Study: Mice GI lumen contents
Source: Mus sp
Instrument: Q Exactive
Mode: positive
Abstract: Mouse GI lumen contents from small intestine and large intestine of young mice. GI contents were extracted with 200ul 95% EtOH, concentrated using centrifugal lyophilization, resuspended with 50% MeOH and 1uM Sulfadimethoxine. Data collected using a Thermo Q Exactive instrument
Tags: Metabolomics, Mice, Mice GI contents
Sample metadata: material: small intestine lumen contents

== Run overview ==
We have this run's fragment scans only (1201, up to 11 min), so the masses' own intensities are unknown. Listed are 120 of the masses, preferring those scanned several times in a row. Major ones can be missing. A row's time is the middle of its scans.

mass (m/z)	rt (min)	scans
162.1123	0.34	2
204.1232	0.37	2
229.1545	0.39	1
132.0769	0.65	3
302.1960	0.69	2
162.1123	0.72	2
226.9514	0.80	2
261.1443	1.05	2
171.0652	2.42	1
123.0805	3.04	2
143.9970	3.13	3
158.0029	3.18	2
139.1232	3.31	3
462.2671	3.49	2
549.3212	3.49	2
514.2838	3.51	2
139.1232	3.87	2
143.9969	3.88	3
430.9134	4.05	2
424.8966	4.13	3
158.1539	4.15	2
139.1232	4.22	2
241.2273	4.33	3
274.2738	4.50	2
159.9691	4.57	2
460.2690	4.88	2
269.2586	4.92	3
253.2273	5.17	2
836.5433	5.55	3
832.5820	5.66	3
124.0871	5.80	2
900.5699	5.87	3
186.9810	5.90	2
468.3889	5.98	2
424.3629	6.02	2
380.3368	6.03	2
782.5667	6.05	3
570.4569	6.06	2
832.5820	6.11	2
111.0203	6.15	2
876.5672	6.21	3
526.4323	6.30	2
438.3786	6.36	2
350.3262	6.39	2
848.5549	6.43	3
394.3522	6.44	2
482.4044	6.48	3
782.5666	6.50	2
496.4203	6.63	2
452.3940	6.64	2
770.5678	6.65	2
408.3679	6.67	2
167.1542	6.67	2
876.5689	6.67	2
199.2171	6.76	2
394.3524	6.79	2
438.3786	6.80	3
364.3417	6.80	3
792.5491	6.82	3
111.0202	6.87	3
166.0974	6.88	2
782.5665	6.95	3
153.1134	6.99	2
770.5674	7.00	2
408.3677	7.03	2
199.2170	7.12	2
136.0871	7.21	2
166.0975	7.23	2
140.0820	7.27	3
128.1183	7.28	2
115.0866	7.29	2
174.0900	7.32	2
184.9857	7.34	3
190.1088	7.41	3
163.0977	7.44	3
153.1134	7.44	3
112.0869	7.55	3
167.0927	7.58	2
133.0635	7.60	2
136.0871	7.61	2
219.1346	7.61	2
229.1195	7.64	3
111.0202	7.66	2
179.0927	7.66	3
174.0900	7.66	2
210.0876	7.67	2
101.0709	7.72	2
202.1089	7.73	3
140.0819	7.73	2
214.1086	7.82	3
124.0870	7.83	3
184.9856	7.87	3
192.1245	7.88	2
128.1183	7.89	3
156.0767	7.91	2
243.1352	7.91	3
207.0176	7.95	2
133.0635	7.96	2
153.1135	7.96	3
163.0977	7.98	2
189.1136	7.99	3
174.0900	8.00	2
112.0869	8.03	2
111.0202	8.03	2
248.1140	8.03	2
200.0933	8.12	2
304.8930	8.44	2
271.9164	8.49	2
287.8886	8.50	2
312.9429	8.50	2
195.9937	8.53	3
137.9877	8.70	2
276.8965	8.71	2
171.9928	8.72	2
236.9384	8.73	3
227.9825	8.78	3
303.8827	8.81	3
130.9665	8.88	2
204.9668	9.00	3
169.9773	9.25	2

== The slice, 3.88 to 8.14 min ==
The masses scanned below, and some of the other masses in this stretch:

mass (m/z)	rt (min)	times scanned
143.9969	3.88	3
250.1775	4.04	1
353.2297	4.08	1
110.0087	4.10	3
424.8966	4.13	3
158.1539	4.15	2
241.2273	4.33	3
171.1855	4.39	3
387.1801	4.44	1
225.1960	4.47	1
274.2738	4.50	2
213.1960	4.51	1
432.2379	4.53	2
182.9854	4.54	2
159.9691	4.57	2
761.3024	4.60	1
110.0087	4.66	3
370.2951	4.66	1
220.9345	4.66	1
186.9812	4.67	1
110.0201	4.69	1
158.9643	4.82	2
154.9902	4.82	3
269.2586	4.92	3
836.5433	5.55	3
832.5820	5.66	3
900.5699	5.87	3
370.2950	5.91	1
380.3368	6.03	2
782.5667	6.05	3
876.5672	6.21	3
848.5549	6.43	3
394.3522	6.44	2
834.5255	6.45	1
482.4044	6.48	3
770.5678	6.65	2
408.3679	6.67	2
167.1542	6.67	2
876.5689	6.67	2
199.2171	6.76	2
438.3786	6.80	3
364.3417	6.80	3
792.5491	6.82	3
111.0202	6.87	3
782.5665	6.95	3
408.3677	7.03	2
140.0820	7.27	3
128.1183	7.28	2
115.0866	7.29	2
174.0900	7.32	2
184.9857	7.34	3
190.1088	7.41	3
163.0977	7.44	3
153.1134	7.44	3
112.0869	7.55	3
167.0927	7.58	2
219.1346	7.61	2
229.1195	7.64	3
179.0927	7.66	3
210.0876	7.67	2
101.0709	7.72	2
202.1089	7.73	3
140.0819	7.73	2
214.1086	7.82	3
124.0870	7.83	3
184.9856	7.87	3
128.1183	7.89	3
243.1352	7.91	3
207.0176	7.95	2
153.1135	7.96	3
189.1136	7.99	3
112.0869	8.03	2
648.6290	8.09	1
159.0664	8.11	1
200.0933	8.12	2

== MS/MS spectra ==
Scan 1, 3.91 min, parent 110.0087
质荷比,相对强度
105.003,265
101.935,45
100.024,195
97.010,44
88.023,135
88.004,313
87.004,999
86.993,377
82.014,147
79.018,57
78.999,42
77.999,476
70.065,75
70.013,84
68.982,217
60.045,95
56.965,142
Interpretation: Reads as magnesium adduct ion (MgC3H4NO2+). Estimated probability 0.96.

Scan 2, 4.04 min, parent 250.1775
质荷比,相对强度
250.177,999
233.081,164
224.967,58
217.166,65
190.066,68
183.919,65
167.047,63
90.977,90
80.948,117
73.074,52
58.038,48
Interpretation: The ion is C13H25NNaO2+. This ion alone may not settle the call.

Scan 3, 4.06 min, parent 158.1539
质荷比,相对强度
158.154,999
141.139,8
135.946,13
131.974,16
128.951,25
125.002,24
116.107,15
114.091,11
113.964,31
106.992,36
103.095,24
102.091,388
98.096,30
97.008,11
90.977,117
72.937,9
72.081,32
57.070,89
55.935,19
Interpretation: Ion C9H20NO+, likely [M+H]+ of C9H19NO; structure open. Estimated probability 0.89.
Ranked candidates for C9H19NO [M+H]+:
- N-(2-methylpropyl)pentanamide, CCCCC(=O)NCC(C)C: 0.11
- 3-methyl-N-(2-methylpropyl)butanamide, CC(C)CNC(=O)CC(C)C: 0.08
- N,N-dibutylformamide, CCCCN(C=O)CCCC: 0.04
- not listed: 0.77
Annotated peaks:
- m/z 57.070 C4H9+
- m/z 72.081 C4H10N+ (loss of C5H10O)
- m/z 98.096 C6H12N+ (loss of C3H8O)
- m/z 102.091 C5H12NO+ (loss of C4H8)
- m/z 158.154 C9H20NO+ (precursor)

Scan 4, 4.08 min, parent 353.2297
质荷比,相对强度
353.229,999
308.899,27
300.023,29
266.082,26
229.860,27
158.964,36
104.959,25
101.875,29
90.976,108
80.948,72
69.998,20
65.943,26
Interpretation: Ion formula probably C18H34NaO5+. A better scan would help confirm this.

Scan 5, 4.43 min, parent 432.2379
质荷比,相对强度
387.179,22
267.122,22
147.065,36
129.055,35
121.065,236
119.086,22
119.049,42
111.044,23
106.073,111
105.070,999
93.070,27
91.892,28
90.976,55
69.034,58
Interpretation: Ion C24H34NO6+, likely [M+NH4]+ of C24H30O6; structure open. Estimated probability 0.97.
Annotated peaks:
- m/z 69.034 C4H5O+
- m/z 105.070 C8H9+
- m/z 119.049 C8H7O+
- m/z 121.065 C8H9O+

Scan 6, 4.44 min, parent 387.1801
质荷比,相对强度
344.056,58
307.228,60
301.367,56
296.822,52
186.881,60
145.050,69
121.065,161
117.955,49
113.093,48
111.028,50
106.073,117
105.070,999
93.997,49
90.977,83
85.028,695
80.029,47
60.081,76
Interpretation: [M+H]+ of C22H26O6; best candidate, uncertain: Cc1ccc(C2OC3COC(c4ccc(C)cc4)OC3C(C(O)CO)O2)cc1. A better scan would help confirm this. Estimated probability 0.60.
Ranked candidates for C22H26O6 [M+H]+:
- Cc1ccc(C2OC3COC(c4ccc(C)cc4)OC3C(C(O)CO)O2)cc1: 0.60
- Cc1ccccc1C1OC2COC(c3ccccc3C)OC2C(C(O)CO)O1: 0.03
- not listed: 0.37
Annotated peaks:
- m/z 85.028 C4H5O2+
- m/z 105.070 C8H9+
- m/z 111.028 C2H7O5+
- m/z 121.065 C8H9O+
- m/z 145.050 C6H9O4+

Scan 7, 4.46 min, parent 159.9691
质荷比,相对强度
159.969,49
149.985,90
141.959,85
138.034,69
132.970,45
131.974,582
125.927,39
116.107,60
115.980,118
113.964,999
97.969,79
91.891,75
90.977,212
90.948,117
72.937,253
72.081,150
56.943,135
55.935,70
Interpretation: Likely inorganic or metal-containing ion. Estimated probability 0.80.

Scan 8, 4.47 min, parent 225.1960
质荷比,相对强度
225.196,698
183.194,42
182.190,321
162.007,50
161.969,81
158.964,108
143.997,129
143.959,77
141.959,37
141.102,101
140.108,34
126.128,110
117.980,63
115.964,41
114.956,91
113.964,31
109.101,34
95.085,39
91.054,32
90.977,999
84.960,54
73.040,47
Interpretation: Ion formula probably C13H25N2O+. This spectrum alone may not be enough to confirm it. Some main peaks are unassigned, so the spectrum may be mixed.

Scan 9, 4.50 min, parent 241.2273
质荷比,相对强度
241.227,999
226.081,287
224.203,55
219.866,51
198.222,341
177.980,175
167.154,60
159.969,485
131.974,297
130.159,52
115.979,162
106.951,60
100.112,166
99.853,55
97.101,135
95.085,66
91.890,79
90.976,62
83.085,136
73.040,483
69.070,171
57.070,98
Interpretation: Ion formula probably C14H29N2O+.

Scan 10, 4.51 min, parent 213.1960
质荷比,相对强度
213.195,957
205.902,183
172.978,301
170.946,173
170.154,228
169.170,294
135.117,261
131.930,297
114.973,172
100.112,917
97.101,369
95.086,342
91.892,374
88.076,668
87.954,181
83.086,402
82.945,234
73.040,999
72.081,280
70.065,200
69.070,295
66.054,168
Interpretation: Ion formula probably C12H25N2O+. Estimated probability 0.58.
Ranked candidates for C12H24N2O [M+H]+:
- 2-(2-heptyl-4,5-dihydroimidazol-1-yl)ethanol, CCCCCCCC1=NCCN1CCO: 0.07
- 3-amino-azacyclotridecan-2-one, NC1CCCCCCCCCCNC1=O: 0.06
- not listed: 0.87
Annotated peaks:
- m/z 69.070 C5H9+
- m/z 70.065 C4H8N+
- m/z 72.081 C4H10N+
- m/z 73.040 C2H5N2O+
- m/z 83.086 C6H11+
- m/z 88.076 C4H10NO+
- m/z 95.086 C7H11+
- m/z 97.101 C7H13+
- m/z 100.112 C6H14N+
- m/z 135.117 C10H15+
- m/z 169.170 C10H21N2+ (loss of C2H4O)
- m/z 170.154 C10H20NO+ (loss of C2H5N)
- m/z 213.195 C12H25N2O+ (precursor)

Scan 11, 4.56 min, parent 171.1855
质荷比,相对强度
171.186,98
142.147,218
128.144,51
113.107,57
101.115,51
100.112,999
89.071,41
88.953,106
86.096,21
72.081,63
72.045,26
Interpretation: Ion C10H23N2+, likely [M+H]+ of C10H22N2; structure open. Estimated probability 0.89.
Ranked candidates for C10H22N2 [M+H]+:
- N,N,N',N'-tetraethylethene-1,2-diamine, CCN(C=CN(CC)CC)CC: 0.17
- not listed: 0.83
Annotated peaks:
- m/z 72.081 C4H10N+ (loss of C6H13N)
- m/z 100.112 C6H14N+ (loss of C4H9N)
- m/z 113.107 C6H13N2+ (loss of C4H10)
- m/z 128.144 C8H18N+ (loss of C2H5N)
- m/z 171.186 C10H23N2+ (precursor)

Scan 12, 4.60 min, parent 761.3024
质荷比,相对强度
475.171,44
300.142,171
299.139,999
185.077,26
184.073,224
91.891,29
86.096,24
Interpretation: Ion C39H45N4O12+, likely [M+H]+ of C39H44N4O12; structure open. Estimated probability 0.81. Likely class: Tetrapyrroles and derivatives.
Ranked candidates for C39H44N4O12 [M+H]+:
- Bilirubin glucuronide, C=CC1=C(C)C(=Cc2[nH]c(Cc3[nH]c(C=C4NC(=O)C(C)=C4C=C)c(C)c3CCC(=O)O)c(CCC(=O)OC3OC(C(=O)O)C(O)C(O)C3O)c2C)NC1=O: 0.16
- mono(glucosyluronic acid)bilirubin, C=CC1=C(C)C(=Cc2[nH]c(Cc3[nH]c(C=C4NC(=O)C(C)=C4C=C)c(C)c3CCC(=O)OC3OC(C(=O)O)C(O)C(O)C3O)c(CCC(=O)O)c2C)NC1=O: 0.15
- C=CC1=C(C)C(=Cc2[nH]c(Cc3[nH]c(C=C4NC(=O)C(C)=C4C=C)c(C)c3CCC(=O)O)c(CCC(=O)OC3C(O)OC(C(=O)O)C(O)C3O)c2C)NC1=O: 0.05
- not listed: 0.64
Annotated peaks:
- m/z 299.139 C17H19N2O3+
- m/z 475.171 C23H27N2O9+

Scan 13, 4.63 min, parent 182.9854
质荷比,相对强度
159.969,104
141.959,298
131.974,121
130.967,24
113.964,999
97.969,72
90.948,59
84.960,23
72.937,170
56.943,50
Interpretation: Likely inorganic or metal-containing ion. Estimated probability 0.80.

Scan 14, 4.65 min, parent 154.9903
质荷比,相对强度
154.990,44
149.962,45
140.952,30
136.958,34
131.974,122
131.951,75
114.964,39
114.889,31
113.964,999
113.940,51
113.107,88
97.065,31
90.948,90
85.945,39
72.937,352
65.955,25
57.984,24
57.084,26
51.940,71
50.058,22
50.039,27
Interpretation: Likely inorganic or metal-containing ion. Estimated probability 0.80.

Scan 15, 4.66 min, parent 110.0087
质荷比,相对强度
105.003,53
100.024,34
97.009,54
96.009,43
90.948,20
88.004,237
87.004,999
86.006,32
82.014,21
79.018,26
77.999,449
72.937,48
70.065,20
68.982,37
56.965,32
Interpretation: Reads as magnesium adduct ion (MgC3H4NO2+). Estimated probability 0.94.

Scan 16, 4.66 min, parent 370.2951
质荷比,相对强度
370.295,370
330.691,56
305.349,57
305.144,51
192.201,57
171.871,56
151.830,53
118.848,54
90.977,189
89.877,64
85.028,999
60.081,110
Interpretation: The ion is C21H40NO4+. Estimated probability 0.97. Likely class: Fatty Acyls. A better scan would help confirm this.
Annotated peaks:
- m/z 60.081 C3H10N+
- m/z 85.028 C4H5O2+
- m/z 370.295 C21H40NO4+ (precursor)

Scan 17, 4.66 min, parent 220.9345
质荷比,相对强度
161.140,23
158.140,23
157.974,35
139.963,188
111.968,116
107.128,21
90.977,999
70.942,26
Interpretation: Likely inorganic or metal-containing ion. Estimated probability 0.80.

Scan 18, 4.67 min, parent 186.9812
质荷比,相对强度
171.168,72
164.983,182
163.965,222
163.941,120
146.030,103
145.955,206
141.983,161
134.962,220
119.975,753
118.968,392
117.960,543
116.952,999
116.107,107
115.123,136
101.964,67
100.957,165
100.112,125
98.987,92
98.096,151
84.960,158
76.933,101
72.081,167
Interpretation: Likely inorganic or metal-containing ion. Estimated probability 0.80.

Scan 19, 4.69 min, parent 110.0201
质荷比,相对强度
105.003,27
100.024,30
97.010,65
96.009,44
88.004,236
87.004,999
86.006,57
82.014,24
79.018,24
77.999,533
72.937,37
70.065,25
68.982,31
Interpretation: Likely inorganic or metal-containing ion. Estimated probability 0.91.

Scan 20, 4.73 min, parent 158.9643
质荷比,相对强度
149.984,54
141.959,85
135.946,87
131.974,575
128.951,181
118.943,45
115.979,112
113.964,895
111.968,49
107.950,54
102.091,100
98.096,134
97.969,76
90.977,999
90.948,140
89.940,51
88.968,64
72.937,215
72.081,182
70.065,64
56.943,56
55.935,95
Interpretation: Likely salt cluster ion. Estimated probability 0.80.

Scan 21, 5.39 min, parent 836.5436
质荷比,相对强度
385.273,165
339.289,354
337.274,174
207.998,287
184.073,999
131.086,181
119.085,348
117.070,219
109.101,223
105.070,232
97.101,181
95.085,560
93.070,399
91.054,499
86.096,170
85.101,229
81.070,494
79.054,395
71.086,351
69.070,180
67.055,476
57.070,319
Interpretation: Ion C46H79NO10P+, likely [M+H]+ of C46H78NO10P; structure open. Estimated probability 0.91.
Annotated peaks:
- m/z 57.070 C4H9+
- m/z 67.055 C5H7+
- m/z 69.070 C5H9+
- m/z 71.086 C5H11+
- m/z 79.054 C6H7+
- m/z 81.070 C6H9+
- m/z 85.101 C6H13+
- m/z 86.096 C5H12N+
- m/z 91.054 C7H7+
- m/z 93.070 C7H9+
- m/z 95.085 C7H11+
- m/z 97.101 C7H13+
- m/z 105.070 C8H9+
- m/z 109.101 C8H13+
- m/z 117.070 C9H9+
- m/z 119.085 C9H11+
- m/z 131.086 C10H11+
- m/z 184.073 C5H15NO4P+
- m/z 337.274 C21H37O3+
- m/z 339.289 C21H39O3+
- m/z 385.273 C25H37O3+

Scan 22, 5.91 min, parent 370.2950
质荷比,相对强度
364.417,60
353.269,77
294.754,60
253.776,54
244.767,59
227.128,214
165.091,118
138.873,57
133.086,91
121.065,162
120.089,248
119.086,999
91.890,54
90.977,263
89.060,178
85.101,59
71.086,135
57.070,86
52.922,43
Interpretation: Ion formula probably C21H40NO4+. Estimated probability 0.67.
Annotated peaks:
- m/z 57.070 C4H9+
- m/z 71.086 C5H11+
- m/z 85.101 C6H13+
- m/z 119.086 C9H11+
- m/z 121.065 C8H9O+
- m/z 165.091 C10H13O2+
- m/z 227.128 C12H19O4+
- m/z 353.269 C21H37O4+ (loss of NH3)

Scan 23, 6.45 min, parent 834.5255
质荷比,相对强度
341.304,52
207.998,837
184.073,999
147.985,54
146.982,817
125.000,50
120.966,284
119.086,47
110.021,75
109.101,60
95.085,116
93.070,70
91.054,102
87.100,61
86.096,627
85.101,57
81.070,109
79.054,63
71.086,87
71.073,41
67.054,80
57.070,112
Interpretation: The ion is C44H78NNaO10P+. Estimated probability 0.95. Likely class: Glycerophospholipids. This ion alone may not settle the call.
Annotated peaks:
- m/z 57.070 C4H9+
- m/z 67.054 C5H7+
- m/z 71.086 C5H11+
- m/z 79.054 C6H7+
- m/z 81.070 C6H9+
- m/z 85.101 C6H13+
- m/z 86.096 C5H12N+
- m/z 91.054 C7H7+
- m/z 93.070 C7H9+
- m/z 95.085 C7H11+
- m/z 109.101 C8H13+
- m/z 110.021 C3H5NNaO2+
- m/z 119.086 C9H11+
- m/z 146.982 C2H5NaO4P+
- m/z 207.998 C3H8NNaO6P+
- m/z 341.304 C21H41O3+

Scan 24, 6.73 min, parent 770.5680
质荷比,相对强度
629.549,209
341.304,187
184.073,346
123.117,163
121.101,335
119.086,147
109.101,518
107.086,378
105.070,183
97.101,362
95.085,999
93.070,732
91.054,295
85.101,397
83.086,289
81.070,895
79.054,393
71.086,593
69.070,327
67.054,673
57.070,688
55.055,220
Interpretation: The ion is C43H81NO8P+. Estimated probability 0.99. Likely class: Glycerophospholipids.
Annotated peaks:
- m/z 55.055 C4H7+
- m/z 57.070 C4H9+
- m/z 67.054 C5H7+
- m/z 69.070 C5H9+
- m/z 71.086 C5H11+
- m/z 79.054 C6H7+
- m/z 81.070 C6H9+
- m/z 83.086 C6H11+
- m/z 85.101 C6H13+
- m/z 91.054 C7H7+
- m/z 93.070 C7H9+
- m/z 95.085 C7H11+
- m/z 97.101 C7H13+
- m/z 105.070 C8H9+
- m/z 107.086 C8H11+
- m/z 109.101 C8H13+
- m/z 119.086 C9H11+
- m/z 121.101 C9H13+
- m/z 123.117 C9H15+
- m/z 184.073 C5H15NO4P+
- m/z 341.304 C21H41O3+
- m/z 629.549 C41H73O4+

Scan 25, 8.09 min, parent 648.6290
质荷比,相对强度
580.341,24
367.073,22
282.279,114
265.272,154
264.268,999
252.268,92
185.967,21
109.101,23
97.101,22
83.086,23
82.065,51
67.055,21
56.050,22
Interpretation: Level 3: Cer 18:1;O2/24:1 | C42H81NO3 | [M+H]+.
Annotated peaks:
- m/z 82.065 C5H8N+
- m/z 252.268 C17H34N+
- m/z 264.268 C18H34N+
- m/z 282.279 C18H36NO+

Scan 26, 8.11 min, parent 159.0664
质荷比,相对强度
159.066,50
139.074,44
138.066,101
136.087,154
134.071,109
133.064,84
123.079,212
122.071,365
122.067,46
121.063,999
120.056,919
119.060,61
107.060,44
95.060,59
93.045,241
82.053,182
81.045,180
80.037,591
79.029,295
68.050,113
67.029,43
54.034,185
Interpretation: Level 4: C8H7N4+.
Annotated peaks:
- m/z 54.034 C3H4N+
- m/z 67.029 C3H3N2+ (loss of C5H4N2)
- m/z 79.029 C4H3N2+ (loss of C4H4N2)
- m/z 80.037 C4H4N2+•
- m/z 81.045 C4H5N2+ (loss of C4H2N2)
- m/z 93.045 C5H5N2+ (loss of C3H2N2)
- m/z 119.060 C7H7N2+ (loss of CN2)
- m/z 120.056 C6H6N3+ (loss of C2HN)
- m/z 159.066 C8H7N4+ (precursor)

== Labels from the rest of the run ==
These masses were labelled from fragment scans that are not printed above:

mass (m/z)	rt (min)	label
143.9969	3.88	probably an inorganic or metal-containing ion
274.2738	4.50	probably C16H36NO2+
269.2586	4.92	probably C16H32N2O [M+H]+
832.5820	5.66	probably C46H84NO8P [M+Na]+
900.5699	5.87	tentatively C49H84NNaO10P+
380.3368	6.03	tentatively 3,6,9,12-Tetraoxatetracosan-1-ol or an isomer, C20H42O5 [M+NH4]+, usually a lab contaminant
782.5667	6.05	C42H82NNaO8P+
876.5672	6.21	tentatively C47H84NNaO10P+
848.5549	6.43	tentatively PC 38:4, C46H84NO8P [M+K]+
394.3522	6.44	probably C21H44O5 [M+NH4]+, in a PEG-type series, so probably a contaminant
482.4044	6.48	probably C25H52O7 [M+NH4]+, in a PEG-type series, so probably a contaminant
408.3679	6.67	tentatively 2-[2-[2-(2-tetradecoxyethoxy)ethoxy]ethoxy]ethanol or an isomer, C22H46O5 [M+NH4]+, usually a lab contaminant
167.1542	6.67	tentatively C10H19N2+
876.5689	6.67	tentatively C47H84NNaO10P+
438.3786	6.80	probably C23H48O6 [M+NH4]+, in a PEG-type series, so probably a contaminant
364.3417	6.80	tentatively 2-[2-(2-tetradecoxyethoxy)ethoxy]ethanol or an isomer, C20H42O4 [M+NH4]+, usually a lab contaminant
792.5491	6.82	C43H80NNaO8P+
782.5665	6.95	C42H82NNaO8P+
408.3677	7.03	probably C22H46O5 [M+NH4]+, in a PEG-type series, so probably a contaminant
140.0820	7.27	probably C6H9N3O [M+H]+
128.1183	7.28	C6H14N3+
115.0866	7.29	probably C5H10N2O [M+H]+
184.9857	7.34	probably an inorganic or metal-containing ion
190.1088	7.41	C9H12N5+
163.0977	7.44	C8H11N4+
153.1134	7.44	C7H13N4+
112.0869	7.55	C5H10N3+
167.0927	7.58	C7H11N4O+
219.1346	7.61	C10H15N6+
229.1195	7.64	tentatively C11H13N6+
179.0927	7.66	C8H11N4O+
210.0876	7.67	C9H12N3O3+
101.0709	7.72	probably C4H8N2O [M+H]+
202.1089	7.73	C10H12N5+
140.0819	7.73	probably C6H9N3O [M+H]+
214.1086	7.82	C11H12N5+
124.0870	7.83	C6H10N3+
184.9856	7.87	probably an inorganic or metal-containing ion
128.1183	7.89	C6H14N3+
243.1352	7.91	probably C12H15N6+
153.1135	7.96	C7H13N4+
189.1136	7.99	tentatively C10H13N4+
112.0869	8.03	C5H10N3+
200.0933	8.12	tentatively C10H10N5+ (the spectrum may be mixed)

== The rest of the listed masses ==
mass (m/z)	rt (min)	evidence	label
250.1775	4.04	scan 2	probably C13H25NNaO2+
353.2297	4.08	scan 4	tentatively C18H34NaO5+
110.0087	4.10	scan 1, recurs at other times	probably a magnesium adduct ion (perhaps background, or a peak's tail)
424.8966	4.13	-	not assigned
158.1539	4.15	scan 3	probably C9H19NO [M+H]+
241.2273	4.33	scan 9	tentatively C14H29N2O+
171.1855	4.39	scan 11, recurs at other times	probably C10H22N2 [M+H]+ (perhaps background, or a peak's tail)
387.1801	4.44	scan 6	tentatively Cc1ccc(C2OC3COC(c4ccc(C)cc4)OC3C(C(O)CO)O2)cc1, C22H26O6 [M+H]+
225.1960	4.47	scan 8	tentatively C13H25N2O+ (the spectrum may be mixed)
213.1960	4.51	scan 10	tentatively C12H25N2O+
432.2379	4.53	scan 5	probably C24H30O6 [M+NH4]+
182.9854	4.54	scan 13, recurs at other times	probably an inorganic or metal-containing ion (perhaps background, or a peak's tail)
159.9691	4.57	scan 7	probably an inorganic or metal-containing ion
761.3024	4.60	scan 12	probably C39H44N4O12 [M+H]+
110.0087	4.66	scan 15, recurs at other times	probably a magnesium adduct ion (perhaps background, or a peak's tail)
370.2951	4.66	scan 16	probably C21H40NO4+
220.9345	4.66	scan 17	probably an inorganic or metal-containing ion
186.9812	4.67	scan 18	probably an inorganic or metal-containing ion
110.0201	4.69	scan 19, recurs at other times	probably an inorganic or metal-containing ion (perhaps background, or a peak's tail)
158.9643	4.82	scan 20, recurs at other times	probably a salt cluster ion (perhaps background, or a peak's tail)
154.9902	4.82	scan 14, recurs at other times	probably an inorganic or metal-containing ion (perhaps background, or a peak's tail)
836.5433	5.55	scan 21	probably C46H78NO10P [M+H]+
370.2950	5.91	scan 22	tentatively C21H40NO4+
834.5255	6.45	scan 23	probably C44H78NNaO10P+
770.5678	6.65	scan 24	C43H81NO8P+
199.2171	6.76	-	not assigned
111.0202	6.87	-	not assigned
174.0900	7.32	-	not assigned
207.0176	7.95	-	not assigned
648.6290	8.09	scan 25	Cer 18:1;O2/24:1, C42H81NO3 [M+H]+
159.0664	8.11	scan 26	C8H7N4+